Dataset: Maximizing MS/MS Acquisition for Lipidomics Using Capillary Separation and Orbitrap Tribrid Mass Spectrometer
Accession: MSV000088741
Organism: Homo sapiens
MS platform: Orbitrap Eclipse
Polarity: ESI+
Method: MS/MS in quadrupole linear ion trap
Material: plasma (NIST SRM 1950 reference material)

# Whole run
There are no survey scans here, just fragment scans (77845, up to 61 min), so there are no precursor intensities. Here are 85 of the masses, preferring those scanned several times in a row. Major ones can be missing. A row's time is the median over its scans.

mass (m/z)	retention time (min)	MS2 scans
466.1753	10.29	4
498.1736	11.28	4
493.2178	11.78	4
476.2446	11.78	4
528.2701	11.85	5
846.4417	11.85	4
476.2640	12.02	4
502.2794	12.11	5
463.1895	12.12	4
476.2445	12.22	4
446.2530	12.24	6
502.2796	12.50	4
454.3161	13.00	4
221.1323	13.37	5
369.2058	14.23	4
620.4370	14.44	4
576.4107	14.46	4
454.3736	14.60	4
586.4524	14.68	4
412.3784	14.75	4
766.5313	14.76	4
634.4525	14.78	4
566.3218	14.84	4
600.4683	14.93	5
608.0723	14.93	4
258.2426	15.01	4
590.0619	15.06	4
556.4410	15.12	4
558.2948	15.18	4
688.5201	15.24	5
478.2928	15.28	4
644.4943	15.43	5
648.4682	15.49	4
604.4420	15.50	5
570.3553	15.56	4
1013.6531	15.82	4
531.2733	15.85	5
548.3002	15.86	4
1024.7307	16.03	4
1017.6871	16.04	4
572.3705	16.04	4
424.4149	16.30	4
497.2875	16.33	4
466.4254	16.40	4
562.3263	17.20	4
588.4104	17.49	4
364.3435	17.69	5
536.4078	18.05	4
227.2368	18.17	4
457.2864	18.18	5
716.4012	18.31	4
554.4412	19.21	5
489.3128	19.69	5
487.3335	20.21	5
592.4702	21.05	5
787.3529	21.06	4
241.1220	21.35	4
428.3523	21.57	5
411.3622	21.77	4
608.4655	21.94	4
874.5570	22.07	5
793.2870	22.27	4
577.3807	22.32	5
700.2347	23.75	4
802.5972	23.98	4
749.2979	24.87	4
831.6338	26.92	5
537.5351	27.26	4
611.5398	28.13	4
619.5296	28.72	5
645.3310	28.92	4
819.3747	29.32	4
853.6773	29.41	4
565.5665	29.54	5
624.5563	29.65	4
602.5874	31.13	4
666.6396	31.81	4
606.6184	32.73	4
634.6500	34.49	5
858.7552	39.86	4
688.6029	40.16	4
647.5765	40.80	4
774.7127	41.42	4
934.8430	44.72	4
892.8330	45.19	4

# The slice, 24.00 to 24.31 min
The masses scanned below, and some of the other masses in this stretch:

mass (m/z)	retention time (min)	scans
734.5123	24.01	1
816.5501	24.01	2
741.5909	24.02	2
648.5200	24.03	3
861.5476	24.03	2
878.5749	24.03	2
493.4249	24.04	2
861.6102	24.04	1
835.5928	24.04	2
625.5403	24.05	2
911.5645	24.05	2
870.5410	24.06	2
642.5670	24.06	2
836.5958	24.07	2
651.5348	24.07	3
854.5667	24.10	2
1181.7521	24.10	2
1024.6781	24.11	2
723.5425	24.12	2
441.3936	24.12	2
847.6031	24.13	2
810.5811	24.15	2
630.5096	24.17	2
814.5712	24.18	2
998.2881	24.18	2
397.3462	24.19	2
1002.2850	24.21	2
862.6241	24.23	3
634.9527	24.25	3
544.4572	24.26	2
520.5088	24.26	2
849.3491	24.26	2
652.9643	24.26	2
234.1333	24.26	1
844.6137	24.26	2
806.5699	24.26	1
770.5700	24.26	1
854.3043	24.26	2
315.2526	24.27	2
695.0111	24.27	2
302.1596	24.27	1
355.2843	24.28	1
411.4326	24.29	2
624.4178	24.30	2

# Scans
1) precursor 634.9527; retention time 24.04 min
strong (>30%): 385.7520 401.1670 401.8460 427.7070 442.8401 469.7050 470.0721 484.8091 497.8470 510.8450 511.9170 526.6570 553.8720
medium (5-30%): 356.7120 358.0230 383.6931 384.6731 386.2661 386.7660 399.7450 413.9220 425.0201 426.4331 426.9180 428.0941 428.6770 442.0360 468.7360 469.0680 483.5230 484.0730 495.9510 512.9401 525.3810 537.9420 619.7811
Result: Reads as inorganic or metal-containing ion. (p = 0.65)

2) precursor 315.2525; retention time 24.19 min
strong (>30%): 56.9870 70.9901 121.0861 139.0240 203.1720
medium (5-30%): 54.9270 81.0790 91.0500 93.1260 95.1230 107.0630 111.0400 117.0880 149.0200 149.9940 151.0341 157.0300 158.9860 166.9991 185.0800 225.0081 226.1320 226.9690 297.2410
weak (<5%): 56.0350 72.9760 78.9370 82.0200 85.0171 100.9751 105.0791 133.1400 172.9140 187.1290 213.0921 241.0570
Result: Best ion formula, uncertain: C18H35O4+. A better scan would help confirm this. Much of the strong signal is not assigned to this ion.

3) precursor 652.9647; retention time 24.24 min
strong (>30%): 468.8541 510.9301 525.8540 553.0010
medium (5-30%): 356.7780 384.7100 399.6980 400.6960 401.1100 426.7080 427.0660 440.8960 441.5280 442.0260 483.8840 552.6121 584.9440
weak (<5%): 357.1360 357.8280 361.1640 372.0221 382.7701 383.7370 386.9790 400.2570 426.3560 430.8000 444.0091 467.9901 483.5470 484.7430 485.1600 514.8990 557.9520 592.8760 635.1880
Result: Reads as inorganic or metal-containing ion. (p = 0.65)

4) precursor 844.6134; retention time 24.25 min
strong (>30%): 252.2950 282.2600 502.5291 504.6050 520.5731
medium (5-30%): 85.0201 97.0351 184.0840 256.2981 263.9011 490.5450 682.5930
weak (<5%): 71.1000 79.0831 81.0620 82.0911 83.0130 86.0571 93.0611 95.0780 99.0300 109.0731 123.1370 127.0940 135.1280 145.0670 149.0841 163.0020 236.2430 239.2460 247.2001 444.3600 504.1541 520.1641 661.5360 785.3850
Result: Best ion formula, uncertain: C46H86NO12+. This ion alone may not settle the call.

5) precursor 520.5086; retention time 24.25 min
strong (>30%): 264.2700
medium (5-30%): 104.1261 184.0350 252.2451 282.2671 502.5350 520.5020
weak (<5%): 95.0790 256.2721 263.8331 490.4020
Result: Best ion formula, uncertain: C34H66NO2+.

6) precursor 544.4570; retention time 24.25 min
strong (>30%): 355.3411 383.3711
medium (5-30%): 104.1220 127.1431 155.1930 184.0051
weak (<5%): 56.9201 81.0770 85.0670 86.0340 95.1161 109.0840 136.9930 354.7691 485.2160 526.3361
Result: Best ion formula, uncertain: C31H62NO6+. A better scan would help confirm this.

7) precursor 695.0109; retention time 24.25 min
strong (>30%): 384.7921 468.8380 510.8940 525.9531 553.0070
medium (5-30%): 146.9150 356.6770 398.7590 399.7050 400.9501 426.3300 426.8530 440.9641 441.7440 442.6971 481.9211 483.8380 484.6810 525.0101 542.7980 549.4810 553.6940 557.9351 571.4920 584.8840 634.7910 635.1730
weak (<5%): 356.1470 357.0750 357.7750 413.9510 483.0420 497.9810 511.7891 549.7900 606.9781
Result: Reads as inorganic or metal-containing ion. (p = 0.65)

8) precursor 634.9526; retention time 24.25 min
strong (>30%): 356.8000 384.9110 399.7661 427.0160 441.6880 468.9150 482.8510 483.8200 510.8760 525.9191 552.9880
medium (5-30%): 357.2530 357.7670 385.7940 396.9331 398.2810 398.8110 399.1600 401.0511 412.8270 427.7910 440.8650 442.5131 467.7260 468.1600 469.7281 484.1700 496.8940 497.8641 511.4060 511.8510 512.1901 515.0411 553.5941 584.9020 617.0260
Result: Reads as inorganic or metal-containing ion. (p = 0.65)

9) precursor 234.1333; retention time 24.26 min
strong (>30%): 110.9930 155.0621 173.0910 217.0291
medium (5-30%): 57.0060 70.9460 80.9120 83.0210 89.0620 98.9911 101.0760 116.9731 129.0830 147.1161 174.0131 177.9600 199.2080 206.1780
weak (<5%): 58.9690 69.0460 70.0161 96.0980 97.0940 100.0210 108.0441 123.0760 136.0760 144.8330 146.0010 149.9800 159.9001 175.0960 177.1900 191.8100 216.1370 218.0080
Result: Best ion formula, uncertain: C10H20NO5+. A better scan would help confirm this. Much of the strong signal is not assigned to this ion.

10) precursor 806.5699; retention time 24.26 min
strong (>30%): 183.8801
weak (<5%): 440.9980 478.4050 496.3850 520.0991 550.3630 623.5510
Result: Best ion formula, uncertain: C46H81NO8P+. Much of the strong signal is not assigned to this ion.

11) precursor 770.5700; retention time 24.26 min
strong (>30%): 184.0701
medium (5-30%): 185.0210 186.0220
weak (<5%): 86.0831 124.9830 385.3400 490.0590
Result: The ion is C43H81NO8P+.

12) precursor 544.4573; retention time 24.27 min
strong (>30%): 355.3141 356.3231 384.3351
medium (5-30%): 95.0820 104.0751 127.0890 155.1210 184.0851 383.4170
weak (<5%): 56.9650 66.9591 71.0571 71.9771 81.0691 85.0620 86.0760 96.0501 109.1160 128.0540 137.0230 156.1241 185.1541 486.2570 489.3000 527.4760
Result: The ion is C31H62NO6+. A better scan would help confirm this. Much of the strong signal is not assigned to this ion.

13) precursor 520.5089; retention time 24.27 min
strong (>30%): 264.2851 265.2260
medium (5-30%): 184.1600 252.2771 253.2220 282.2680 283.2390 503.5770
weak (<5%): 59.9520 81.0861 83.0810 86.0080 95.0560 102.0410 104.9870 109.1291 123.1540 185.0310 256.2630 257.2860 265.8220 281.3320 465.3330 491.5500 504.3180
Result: The ion is C34H66NO2+. A better scan would help confirm this. Much of the strong signal is not assigned to this ion.

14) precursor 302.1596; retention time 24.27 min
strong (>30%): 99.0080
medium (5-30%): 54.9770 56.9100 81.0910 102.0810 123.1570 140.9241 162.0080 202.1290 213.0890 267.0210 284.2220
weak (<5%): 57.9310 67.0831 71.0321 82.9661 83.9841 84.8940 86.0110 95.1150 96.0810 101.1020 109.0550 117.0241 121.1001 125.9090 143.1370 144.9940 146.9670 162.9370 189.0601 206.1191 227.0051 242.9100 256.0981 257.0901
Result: Best ion formula, uncertain: C14H24NO6+. (p = 0.55).
Fragment ions: 99.0080 C4H3O3+

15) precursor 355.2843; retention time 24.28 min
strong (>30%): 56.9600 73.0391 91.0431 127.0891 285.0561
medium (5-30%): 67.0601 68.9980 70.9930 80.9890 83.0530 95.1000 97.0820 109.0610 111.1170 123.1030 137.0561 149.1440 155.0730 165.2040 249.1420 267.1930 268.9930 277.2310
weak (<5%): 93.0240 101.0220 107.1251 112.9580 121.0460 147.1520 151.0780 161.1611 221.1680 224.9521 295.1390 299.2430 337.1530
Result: Best ion formula, uncertain: C21H39O4+. Much of the strong signal is not assigned to this ion.

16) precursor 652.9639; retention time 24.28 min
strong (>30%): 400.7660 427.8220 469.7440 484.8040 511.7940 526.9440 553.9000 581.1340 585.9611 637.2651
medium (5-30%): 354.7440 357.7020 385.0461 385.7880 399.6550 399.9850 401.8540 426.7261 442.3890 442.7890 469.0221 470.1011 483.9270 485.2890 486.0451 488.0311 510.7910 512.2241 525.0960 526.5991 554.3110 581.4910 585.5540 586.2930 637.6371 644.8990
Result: Reads as inorganic or metal-containing ion. (p = 0.65)

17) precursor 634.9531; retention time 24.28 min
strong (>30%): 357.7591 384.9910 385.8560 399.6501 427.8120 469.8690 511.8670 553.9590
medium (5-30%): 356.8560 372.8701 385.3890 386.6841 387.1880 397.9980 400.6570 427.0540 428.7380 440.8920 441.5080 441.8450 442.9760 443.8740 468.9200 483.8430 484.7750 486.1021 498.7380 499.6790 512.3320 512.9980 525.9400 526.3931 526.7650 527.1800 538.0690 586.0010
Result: Reads as inorganic or metal-containing ion. (p = 0.65)

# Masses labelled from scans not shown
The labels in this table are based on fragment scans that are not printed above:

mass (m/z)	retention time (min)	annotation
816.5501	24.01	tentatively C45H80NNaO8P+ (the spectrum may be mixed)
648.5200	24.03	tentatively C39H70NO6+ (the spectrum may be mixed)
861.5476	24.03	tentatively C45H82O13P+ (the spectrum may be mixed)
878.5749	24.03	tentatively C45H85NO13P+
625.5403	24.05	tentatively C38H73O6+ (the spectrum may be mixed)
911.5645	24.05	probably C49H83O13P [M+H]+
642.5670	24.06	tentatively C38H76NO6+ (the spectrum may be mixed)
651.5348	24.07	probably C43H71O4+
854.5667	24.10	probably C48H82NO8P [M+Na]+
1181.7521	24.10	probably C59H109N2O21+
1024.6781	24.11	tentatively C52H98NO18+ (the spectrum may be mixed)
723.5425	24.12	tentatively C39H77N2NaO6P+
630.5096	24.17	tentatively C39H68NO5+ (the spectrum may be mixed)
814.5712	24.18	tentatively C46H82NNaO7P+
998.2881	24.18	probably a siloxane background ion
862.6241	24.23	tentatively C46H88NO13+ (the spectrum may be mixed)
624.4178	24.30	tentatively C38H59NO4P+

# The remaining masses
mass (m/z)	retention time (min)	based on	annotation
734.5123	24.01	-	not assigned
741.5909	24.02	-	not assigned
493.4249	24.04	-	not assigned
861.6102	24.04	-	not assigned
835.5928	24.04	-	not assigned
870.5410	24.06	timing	probably [M+K]+ of the molecule that gives 854.5667 (C48H82NO8P)
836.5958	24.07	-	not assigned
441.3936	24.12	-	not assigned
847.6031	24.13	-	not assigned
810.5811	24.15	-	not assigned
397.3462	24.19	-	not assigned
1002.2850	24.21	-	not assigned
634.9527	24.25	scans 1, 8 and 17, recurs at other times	probably an inorganic or metal-containing ion (perhaps background, or a peak's tail)
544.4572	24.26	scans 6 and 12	tentatively C31H62NO6+
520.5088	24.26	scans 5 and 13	tentatively C34H66NO2+
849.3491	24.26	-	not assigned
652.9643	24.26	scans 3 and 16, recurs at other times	probably an inorganic or metal-containing ion (perhaps background, or a peak's tail)
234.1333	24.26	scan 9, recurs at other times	tentatively C10H20NO5+ (the spectrum may be mixed) (perhaps background, or a peak's tail)
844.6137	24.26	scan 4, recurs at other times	tentatively C46H86NO12+ (perhaps background, or a peak's tail)
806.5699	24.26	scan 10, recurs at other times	tentatively C46H81NO8P+ (the spectrum may be mixed) (perhaps background, or a peak's tail)
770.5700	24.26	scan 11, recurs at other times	probably C43H81NO8P+ (perhaps background, or a peak's tail)
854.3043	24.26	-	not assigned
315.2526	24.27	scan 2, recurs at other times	tentatively C18H35O4+ (the spectrum may be mixed) (perhaps background, or a peak's tail)
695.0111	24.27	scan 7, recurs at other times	probably an inorganic or metal-containing ion (perhaps background, or a peak's tail)
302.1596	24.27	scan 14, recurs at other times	tentatively C14H24NO6+ (perhaps background, or a peak's tail)
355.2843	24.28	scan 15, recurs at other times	tentatively C21H39O4+ (the spectrum may be mixed) (perhaps background, or a peak's tail)
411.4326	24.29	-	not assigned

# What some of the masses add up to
- At 24.10 min, 2 masses probably come from one molecule, C48H82NO8P: 854.5667 [M+Na]+ and 870.5410 [M+K]+.